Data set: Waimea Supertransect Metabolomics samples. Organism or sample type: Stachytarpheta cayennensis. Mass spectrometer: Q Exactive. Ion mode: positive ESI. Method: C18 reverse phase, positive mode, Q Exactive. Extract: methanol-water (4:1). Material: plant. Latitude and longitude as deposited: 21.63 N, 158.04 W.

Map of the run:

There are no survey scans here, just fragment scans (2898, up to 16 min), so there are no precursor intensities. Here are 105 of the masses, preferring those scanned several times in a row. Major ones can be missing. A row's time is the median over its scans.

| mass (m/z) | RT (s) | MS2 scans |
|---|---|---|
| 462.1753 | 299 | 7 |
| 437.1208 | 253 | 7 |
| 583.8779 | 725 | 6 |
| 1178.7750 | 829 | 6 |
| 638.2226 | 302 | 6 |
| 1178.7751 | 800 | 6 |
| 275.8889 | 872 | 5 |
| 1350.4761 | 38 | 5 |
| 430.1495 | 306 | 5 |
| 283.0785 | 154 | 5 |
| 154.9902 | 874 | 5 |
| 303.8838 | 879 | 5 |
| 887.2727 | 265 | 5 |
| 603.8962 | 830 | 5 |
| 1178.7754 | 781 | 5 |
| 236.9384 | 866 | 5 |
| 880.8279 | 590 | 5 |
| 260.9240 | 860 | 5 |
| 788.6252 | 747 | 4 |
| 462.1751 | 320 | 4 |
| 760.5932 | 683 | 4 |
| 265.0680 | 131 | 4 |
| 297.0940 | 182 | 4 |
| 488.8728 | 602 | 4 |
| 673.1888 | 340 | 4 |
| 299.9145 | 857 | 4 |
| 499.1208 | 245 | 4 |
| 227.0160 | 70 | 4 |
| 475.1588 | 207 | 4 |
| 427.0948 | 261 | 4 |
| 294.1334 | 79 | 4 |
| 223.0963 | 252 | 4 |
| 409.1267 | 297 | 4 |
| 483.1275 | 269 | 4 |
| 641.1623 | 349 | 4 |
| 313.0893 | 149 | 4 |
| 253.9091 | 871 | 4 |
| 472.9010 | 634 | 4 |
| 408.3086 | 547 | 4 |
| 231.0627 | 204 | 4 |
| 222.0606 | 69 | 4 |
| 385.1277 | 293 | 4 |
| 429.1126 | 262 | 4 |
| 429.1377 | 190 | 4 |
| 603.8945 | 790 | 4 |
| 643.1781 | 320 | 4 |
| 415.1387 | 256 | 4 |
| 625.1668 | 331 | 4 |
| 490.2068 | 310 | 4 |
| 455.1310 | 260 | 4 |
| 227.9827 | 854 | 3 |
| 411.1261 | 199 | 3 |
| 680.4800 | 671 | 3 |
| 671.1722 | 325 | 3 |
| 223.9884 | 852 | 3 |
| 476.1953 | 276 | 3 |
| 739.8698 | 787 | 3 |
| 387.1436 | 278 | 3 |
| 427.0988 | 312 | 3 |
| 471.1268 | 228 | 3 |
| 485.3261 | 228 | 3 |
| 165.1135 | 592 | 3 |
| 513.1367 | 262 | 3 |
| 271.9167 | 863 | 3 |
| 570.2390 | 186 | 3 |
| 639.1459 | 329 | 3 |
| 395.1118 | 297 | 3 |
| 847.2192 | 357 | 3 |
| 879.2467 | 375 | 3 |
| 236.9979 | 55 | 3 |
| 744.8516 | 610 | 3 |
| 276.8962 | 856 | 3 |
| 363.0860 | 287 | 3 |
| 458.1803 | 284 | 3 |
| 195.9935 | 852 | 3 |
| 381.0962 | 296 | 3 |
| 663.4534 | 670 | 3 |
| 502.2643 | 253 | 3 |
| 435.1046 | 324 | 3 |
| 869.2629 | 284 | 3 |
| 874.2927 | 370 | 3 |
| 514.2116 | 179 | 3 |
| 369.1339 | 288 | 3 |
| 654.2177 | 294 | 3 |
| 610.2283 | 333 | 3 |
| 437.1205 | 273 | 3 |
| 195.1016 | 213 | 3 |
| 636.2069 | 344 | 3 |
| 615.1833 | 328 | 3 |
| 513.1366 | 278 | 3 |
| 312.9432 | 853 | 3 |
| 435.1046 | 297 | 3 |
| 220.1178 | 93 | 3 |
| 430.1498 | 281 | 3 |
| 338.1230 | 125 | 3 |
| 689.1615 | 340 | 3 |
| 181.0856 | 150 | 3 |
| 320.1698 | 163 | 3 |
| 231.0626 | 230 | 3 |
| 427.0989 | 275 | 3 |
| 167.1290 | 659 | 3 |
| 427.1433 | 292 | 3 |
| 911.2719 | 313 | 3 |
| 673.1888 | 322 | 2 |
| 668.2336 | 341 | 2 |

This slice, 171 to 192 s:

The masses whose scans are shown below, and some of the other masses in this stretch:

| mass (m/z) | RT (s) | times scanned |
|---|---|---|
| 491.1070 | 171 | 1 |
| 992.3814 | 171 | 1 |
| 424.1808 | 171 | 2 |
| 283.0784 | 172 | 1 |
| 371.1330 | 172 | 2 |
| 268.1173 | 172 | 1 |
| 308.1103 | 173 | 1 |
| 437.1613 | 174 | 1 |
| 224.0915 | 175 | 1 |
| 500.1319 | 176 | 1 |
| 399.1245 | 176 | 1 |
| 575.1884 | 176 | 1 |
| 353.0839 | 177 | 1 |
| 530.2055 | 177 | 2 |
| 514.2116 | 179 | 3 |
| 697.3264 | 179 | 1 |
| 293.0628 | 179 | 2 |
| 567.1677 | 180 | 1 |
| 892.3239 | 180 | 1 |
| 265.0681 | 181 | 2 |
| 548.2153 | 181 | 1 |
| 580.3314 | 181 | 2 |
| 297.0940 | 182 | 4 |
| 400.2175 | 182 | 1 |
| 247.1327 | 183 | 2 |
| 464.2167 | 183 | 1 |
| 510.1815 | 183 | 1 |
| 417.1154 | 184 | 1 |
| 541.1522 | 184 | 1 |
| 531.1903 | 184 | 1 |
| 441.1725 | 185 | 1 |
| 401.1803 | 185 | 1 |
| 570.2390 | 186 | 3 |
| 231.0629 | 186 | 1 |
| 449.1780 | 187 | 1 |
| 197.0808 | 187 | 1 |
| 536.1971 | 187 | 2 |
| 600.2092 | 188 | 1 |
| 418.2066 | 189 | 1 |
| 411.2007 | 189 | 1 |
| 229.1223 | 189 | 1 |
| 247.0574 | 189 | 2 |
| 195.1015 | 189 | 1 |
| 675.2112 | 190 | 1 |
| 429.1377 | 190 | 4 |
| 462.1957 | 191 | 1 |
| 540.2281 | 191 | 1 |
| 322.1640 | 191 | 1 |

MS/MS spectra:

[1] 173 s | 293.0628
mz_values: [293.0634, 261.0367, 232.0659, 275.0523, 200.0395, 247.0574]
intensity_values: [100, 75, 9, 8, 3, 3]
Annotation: The ion is C12H14NaO7+. This ion alone may not settle the call.
Peaks:
- 247.0574: C11H12NaO5+ loss of CH2O2
- 261.0367: C11H10NaO6+ loss of CH4O
- 275.0523: C12H12NaO6+ loss of H2O
- 293.0634: precursor

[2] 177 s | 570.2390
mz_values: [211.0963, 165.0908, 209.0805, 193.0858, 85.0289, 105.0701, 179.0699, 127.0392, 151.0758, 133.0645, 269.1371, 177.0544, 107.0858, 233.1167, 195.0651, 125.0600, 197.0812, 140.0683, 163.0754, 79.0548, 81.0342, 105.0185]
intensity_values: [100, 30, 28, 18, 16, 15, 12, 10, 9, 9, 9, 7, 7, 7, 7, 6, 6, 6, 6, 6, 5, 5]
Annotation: Likely formula C23H36O15 ([M+NH4]+, ion C23H40NO15+). Likely class: Prenol lipids.
Peaks:
- 79.0548: C6H7+
- 81.0342: C5H5O+
- 85.0289: C4H5O2+
- 105.0185: C3H5O4+
- 105.0701: C8H9+
- 107.0858: C8H11+
- 125.0600: C7H9O2+
- 127.0392: C6H7O3+
- 133.0645: C9H9O+
- 151.0758: C9H11O2+
- 163.0754: C10H11O2+
- 165.0908: C10H13O2+
- 177.0544: C10H9O3+
- 179.0699: C10H11O3+
- 193.0858: C11H13O3+
- 195.0651: C10H11O4+
- 197.0812: C10H13O4+
- 209.0805: C11H13O4+
- 211.0963: C11H15O4+

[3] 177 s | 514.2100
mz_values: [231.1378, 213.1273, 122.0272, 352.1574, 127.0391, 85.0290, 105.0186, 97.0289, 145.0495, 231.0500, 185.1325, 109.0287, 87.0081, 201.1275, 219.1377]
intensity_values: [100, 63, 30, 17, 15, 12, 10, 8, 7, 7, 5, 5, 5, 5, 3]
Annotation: Likely formula C24H35NO9S ([M+H]+, ion C24H36NO9S+). A better scan would help confirm this.
Peaks:
- 85.0290: C4H5O2+
- 87.0081: C3H3O3+
- 97.0289: C5H5O2+
- 105.0186: C3H5O4+
- 109.0287: C6H5O2+
- 122.0272: C3H8NO2S+
- 127.0391: C6H7O3+
- 145.0495: C6H9O4+
- 185.1325: C14H17+
- 201.1275: C14H17O+
- 213.1273: C15H17O+
- 231.0500: C9H11O7+
- 231.1378: C15H19O2+

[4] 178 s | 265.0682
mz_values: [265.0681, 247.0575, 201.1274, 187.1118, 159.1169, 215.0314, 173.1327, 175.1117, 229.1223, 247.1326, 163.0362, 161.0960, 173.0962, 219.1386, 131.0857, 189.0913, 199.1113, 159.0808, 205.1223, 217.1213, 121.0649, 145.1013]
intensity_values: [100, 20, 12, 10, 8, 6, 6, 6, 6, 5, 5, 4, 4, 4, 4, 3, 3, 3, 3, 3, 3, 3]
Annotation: The ion is C11H14NaO6+. A better scan would help confirm this.

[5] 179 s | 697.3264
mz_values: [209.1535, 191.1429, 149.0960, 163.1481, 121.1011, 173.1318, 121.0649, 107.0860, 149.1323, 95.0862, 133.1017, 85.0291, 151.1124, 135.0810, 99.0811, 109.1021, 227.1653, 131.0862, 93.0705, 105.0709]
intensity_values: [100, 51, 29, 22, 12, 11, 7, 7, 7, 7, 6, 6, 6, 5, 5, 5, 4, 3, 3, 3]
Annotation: Best ion formula, uncertain: C31H53O17+.
Peaks:
- 85.0291: C4H5O2+
- 95.0862: C7H11+
- 99.0811: C6H11O+
- 107.0860: C8H11+
- 109.1021: C8H13+
- 121.0649: C8H9O+
- 121.1011: C9H13+
- 133.1017: C10H13+
- 135.0810: C9H11O+
- 149.0960: C10H13O+
- 149.1323: C11H17+
- 151.1124: C10H15O+
- 163.1481: C12H19+
- 191.1429: C13H19O+
- 209.1535: C13H21O2+

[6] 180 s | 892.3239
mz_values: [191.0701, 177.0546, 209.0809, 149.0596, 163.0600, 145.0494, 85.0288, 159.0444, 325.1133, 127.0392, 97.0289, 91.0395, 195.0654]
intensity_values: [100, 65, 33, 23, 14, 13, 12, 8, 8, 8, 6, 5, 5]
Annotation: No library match. No confident formula. By mass alone: 127.0392 C6H7O3+, 97.0289 C5H5O2+, 91.0395 C3H7O3+, 85.0288 C4H5O2+.

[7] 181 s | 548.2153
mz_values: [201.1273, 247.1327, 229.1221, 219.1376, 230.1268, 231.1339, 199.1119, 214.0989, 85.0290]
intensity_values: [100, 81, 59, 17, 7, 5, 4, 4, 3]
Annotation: Best ion formula, uncertain: C24H38NO11S+. This ion alone may not settle the call.
Peaks:
- 201.1273: C14H17O+
- 219.1376: C14H19O2+
- 229.1221: C15H17O2+
- 247.1327: C15H19O3+

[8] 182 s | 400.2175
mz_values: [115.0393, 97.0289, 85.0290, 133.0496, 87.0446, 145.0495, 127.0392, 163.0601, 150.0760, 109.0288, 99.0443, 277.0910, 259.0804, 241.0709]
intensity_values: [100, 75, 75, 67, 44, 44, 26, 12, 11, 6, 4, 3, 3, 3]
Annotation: Likely formula C16H30O10 ([M+NH4]+, ion C16H34NO10+). Likely class: Fatty Acyls.
Peaks:
- 85.0290: C4H5O2+
- 87.0446: C4H7O2+
- 97.0289: C5H5O2+
- 109.0288: C6H5O2+
- 115.0393: C5H7O3+
- 127.0392: C6H7O3+
- 133.0496: C5H9O4+
- 145.0495: C6H9O4+
- 150.0760: C5H12NO4+
- 163.0601: C6H11O5+
Structure candidates for C16H30O10 [M+NH4]+, most likely first:
- CC(C)CCOC1OC(COC2OCC(O)C(O)C2O)C(O)C(O)C1O 0.13
- CCCCCOC1OC(COC2OCC(O)C(O)C2O)C(O)C(O)C1O (in silico) 0.07
- something else 0.80

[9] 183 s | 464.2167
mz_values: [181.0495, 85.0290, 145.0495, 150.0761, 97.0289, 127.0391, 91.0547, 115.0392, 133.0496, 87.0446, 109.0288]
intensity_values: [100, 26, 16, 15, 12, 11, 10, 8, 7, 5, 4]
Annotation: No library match. No confident formula. By mass alone: 133.0496 C5H9O4+, 127.0391 C6H7O3+, 115.0392 C5H7O3+, 97.0289 C5H5O2+, 91.0547 C7H7+, 85.0290 C4H5O2+.

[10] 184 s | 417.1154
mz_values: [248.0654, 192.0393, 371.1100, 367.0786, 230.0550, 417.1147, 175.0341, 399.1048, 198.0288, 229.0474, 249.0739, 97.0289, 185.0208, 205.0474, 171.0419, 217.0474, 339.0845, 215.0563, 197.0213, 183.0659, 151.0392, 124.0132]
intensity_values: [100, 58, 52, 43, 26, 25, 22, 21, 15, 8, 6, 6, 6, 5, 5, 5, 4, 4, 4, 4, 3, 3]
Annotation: Likely formula C19H22O9 ([M+Na]+, ion C19H22NaO9+).
Peaks:
- 97.0289: C5H5O2+
- 171.0419: C9H8NaO2+
- 185.0208: C9H6NaO3+
- 192.0393: C8H9NaO4+•
- 198.0288: C10H7NaO3+•
- 205.0474: C9H10NaO4+
- 215.0563: C9H11O6+
- 217.0474: C10H10NaO4+
- 229.0474: C11H10NaO4+ loss of C8H12O5
- 230.0550: C11H11NaO4+•
- 248.0654: C11H13NaO5+•
- 249.0739: C11H14NaO5+ loss of C8H8O4
- 339.0845: C17H16NaO6+ loss of C2H6O3
- 371.1100: C18H20NaO7+ loss of CH2O2
- 399.1048: C19H20NaO8+ loss of H2O
- 417.1147: precursor

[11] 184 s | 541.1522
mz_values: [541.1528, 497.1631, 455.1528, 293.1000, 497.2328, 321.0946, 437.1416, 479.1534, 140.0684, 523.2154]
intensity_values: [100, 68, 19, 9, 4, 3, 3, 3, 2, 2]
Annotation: Likely formula C22H30O14 ([M+Na]+, ion C22H30NaO14+).
Peaks:
- 293.1000: C13H18NaO6+
- 321.0946: C14H18NaO7+
- 455.1528: C19H28NaO11+ loss of C3H2O3
- 497.1631: C21H30NaO12+ loss of CO2
- 541.1528: precursor
Structure candidates for C22H30O14 [M+Na]+, most likely first:
- O=C(O)CC(=O)OCC1OC(OCC2OC(OCc3ccccc3)C(O)C(O)C2O)C(O)C(O)C1O (in silico) 0.09
- O=C(O)CC(=O)OCC1OC(OC2C(CO)OC(OCc3ccccc3)C(O)C2O)C(O)C(O)C1O (in silico) 0.03
- something else 0.88

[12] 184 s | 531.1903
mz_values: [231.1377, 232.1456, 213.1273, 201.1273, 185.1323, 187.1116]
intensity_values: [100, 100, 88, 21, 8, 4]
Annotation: Ion C26H24FN8O4+; neutral C26H23FN8O4, RDBE 19; structure open.
Peaks:
- 185.1323: C14H17+

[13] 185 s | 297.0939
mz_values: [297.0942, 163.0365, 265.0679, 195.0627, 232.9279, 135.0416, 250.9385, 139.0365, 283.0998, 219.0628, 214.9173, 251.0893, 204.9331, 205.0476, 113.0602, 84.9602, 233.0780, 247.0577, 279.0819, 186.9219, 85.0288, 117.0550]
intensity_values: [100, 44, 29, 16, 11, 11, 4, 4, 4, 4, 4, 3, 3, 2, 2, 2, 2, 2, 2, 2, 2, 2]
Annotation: Likely formula C12H18O7 ([M+Na]+, ion C12H18NaO7+).
Peaks:
- 113.0602: C6H9O2+ loss of C6H9NaO5
- 135.0416: C6H8NaO2+ loss of C6H10O5
- 139.0365: C5H8NaO3+ loss of C7H10O4
- 163.0365: C7H8NaO3+ loss of C5H10O4
- 195.0627: C8H12NaO4+ loss of C4H6O3
- 205.0476: C9H10NaO4+ loss of C3H8O3
- 219.0628: C10H12NaO4+ loss of C2H6O3
- 251.0893: C11H16NaO5+ loss of CH2O2
- 297.0942: precursor

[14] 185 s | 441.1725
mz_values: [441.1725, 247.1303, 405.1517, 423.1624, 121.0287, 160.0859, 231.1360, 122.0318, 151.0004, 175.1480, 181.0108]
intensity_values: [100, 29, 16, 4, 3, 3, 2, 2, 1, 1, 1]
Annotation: Best ion formula, uncertain: C19H30NaO10+.
Peaks:
- 121.0287: C7H5O2+
- 151.0004: C5H4NaO4+
- 175.1480: C13H19+
- 231.1360: C13H20NaO2+
- 247.1303: C13H20NaO3+ loss of C6H10O7
- 423.1624: C19H28NaO9+ loss of H2O
- 441.1725: precursor
Structure candidates for C19H30O10 [M+Na]+, most likely first:
- O=C(O)CCCCCCCCC1OC(O)CC1C1(O)C(=O)OC2C(O)COC21O 0.24
- something else 0.76

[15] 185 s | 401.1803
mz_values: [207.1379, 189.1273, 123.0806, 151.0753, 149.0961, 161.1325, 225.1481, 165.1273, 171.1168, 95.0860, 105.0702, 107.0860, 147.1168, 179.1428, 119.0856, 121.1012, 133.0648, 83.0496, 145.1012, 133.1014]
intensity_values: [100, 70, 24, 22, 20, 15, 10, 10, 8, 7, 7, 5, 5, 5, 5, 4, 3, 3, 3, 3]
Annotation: Likely formula C19H28O9 ([M+H]+, ion C19H29O9+).
Peaks:
- 95.0860: C7H11+
- 105.0702: C8H9+
- 107.0860: C8H11+
- 119.0856: C9H11+
- 123.0806: C8H11O+
- 147.1168: C11H15+
- 149.0961: C10H13O+
- 151.0753: C9H11O2+
- 161.1325: C12H17+
- 165.1273: C11H17O+
- 171.1168: C13H15+
- 179.1428: C12H19O+
- 189.1273: C13H17O+
- 207.1379: C13H19O2+ loss of C6H10O7
- 225.1481: C13H21O3+ loss of C6H8O6

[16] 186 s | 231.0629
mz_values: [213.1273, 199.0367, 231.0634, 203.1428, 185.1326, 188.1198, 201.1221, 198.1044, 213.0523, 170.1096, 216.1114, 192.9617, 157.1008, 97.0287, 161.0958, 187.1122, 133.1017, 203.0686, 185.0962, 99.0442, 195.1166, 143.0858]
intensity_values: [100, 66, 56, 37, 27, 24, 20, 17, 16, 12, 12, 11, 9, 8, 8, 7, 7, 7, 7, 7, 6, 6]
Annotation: Likely formula C11H12O4 ([M+Na]+, ion C11H12NaO4+).

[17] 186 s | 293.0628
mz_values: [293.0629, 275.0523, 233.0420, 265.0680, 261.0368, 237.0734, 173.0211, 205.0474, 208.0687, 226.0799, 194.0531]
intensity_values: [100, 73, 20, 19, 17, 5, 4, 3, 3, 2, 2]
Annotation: Likely formula C12H14O7 ([M+Na]+, ion C12H14NaO7+).
Peaks:
- 173.0211: C8H6NaO3+ loss of C4H8O4
- 233.0420: C10H10NaO5+ loss of C2H4O2
- 237.0734: C10H14NaO5+ loss of C2O2
- 261.0368: C11H10NaO6+ loss of CH4O
- 265.0680: C11H14NaO6+ loss of CO
- 275.0523: C12H12NaO6+ loss of H2O
- 293.0629: precursor

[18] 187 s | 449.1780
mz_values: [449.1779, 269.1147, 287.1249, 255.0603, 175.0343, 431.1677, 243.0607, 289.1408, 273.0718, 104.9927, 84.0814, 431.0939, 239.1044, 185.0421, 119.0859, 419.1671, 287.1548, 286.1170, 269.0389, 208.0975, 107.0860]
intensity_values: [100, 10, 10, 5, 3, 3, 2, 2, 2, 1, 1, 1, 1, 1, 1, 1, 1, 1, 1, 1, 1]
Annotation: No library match. No confident formula. Neutral losses: H2O to 431.1677, C6H12O6 to 269.1147. By mass alone: 119.0859 C9H11+, 107.0860 C8H11+, 84.0814 C5H10N+.

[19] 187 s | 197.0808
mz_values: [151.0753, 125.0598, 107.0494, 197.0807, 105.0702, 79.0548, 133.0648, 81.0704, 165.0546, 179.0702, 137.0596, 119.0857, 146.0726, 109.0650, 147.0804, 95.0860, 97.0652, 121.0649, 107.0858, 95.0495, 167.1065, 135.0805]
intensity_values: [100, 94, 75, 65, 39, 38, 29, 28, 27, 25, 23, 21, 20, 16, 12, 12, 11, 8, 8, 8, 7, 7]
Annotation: Likely formula C10H12O4 ([M+H]+, ion C10H13O4+).
Peaks:
- 79.0548: C6H7+ loss of C4H6O4
- 81.0704: C6H9+ loss of C4H4O4
- 95.0495: C6H7O+ loss of C4H6O3
- 95.0860: C7H11+ loss of C3H2O4
- 97.0652: C6H9O+ loss of C4H4O3
- 105.0702: C8H9+ loss of C2H4O4
- 107.0494: C7H7O+ loss of C3H6O3
- 107.0858: C8H11+ loss of C2H2O4
- 109.0650: C7H9O+ loss of C3H4O3
- 119.0857: C9H11+ loss of CH2O4
- 121.0649: C8H9O+ loss of C2H4O3
- 125.0598: C7H9O2+ loss of C3H4O2
- 133.0648: C9H9O+ loss of CH2O2 + H2O
- 135.0805: C9H11O+ loss of CH2O3
- 137.0596: C8H9O2+ loss of C2H4O2
- 151.0753: C9H11O2+ loss of CH2O2
- 165.0546: C9H9O3+ loss of CH4O
- 179.0702: C10H11O3+ loss of H2O
- 197.0807: precursor

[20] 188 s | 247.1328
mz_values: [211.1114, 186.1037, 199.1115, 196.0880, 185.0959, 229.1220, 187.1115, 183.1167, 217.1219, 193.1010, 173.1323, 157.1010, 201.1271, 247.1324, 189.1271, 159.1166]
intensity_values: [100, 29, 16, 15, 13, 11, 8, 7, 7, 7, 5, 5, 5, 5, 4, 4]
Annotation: Likely formula C15H18O3 ([M+H]+, ion C15H19O3+).
Peaks:
- 157.1010: C12H13+ loss of C3H6O3
- 159.1166: C12H15+ loss of C3H4O3
- 173.1323: C13H17+ loss of C2H2O3
- 183.1167: C14H15+ loss of CH2O2 + H2O
- 185.0959: C13H13O+ loss of C2H6O2
- 186.1037: C13H14O+•
- 187.1115: C13H15O+ loss of C2H4O2
- 189.1271: C13H17O+ loss of C2H2O2
- 193.1010: C15H13+ loss of 3 H2O
- 196.0880: C14H12O+•
- 199.1115: C14H15O+ loss of CH4O2
- 201.1271: C14H17O+ loss of CH2O2
- 211.1114: C15H15O+ loss of 2 H2O
- 217.1219: C14H17O2+ loss of CH2O
- 229.1220: C15H17O2+ loss of H2O
- 247.1324: precursor
Structure candidates, most likely first:
- Irofulven, CC1=C(CO)C2=C(C)C3(CC3)C(C)(O)C(=O)C2=C1 as [M+H]+ 0.47
- Cc1cc2c(c(C)c1CCO)C(=O)C(C)(CO)C2O as [M+H-H2O]+ 0.07
- CC1=C(CO)C=C2C(=O)C(C)(O)C3(CC3)C(C)=C21 as [M+H]+ 0.04
- something else 0.42

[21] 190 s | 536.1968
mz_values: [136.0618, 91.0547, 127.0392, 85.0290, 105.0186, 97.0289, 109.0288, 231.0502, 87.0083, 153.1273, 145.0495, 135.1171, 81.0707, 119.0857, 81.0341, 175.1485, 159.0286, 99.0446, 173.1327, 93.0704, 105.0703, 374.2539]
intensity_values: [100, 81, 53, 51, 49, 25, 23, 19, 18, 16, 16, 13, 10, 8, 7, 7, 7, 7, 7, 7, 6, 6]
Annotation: Elutes with scan 11, and the two masses fit one molecule, C22H30O14, as [M+Na]+ there and [M+NH4]+ here. That would make the ion C22H34NO14+.
Peaks:
- 81.0341: C5H5O+
- 81.0707: C6H9+
- 85.0290: C4H5O2+
- 87.0083: C3H3O3+
- 91.0547: C7H7+
- 93.0704: C7H9+
- 97.0289: C5H5O2+
- 99.0446: C5H7O2+
- 105.0186: C3H5O4+
- 105.0703: C8H9+
- 109.0288: C6H5O2+
- 119.0857: C9H11+
- 127.0392: C6H7O3+
- 135.1171: C10H15+
- 145.0495: C6H9O4+
- 153.1273: C10H17O+
- 159.0286: C6H7O5+
- 173.1327: C13H17+
- 175.1485: C13H19+
- 231.0502: C9H11O7+

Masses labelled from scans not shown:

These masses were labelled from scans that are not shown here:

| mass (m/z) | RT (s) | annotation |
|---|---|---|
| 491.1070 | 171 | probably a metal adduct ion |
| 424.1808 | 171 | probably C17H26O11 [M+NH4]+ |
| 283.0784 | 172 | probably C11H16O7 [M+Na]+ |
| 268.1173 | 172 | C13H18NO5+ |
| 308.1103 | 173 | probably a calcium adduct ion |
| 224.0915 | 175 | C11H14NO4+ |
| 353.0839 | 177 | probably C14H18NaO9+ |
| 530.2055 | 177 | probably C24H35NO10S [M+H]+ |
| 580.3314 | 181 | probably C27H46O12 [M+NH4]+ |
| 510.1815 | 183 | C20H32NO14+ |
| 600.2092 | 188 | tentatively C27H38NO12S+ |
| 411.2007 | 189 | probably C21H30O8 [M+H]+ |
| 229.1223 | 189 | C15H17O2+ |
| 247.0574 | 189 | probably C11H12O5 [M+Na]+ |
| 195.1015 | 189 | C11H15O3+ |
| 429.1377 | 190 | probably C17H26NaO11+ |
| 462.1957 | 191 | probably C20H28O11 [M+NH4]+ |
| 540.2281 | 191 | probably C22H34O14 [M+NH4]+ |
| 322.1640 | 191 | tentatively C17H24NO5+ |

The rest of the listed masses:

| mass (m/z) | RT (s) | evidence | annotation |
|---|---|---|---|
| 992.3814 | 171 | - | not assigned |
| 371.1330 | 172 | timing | probably [M+H-2H2O]+ of the molecule that gives 424.1808 (C17H26O11) |
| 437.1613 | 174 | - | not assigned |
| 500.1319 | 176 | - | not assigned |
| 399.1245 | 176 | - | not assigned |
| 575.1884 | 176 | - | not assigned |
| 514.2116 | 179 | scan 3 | probably C24H35NO9S [M+H]+ |
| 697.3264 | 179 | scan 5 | tentatively C31H53O17+ |
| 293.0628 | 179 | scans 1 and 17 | probably C12H14O7 [M+Na]+ |
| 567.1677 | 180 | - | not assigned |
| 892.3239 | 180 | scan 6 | not assigned |
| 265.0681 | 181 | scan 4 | probably C11H14NaO6+ |
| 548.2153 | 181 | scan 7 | tentatively C24H38NO11S+ |
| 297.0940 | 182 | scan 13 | probably C12H18O7 [M+Na]+ |
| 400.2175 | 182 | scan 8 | probably C16H30O10 [M+NH4]+ |
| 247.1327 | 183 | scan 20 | probably C15H18O3 [M+H]+ |
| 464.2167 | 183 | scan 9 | not assigned |
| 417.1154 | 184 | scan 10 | probably C19H22O9 [M+Na]+ |
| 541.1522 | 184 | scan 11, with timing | probably [M+Na]+ of the molecule that gives 536.1971 (C22H30O14) |
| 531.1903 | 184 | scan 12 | C26H24FN8O4+ |
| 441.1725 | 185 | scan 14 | tentatively C19H30NaO10+ |
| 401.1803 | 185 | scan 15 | probably C19H28O9 [M+H]+ |
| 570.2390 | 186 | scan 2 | probably C23H36O15 [M+NH4]+ |
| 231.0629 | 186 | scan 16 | probably C11H12O4 [M+Na]+ |
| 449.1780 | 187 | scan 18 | not assigned |
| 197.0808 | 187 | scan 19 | probably C10H12O4 [M+H]+ |
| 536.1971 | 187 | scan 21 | probably C22H30O14 [M+NH4]+ |
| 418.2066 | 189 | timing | probably [M+NH4]+ of the molecule that gives 401.1803 (C19H28O9) |
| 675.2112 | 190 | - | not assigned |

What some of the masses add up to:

- At 171 s, 2 masses probably come from one molecule, C17H26O11: 424.1808 [M+NH4]+ and 371.1330 [M+H-2H2O]+.
- At 185 s, 2 masses probably come from one molecule, C19H28O9: 401.1803 [M+H]+ and 418.2066 [M+NH4]+.
- At 187 s, 2 masses probably come from one molecule, C22H30O14: 536.1971 [M+NH4]+ and 541.1522 [M+Na]+.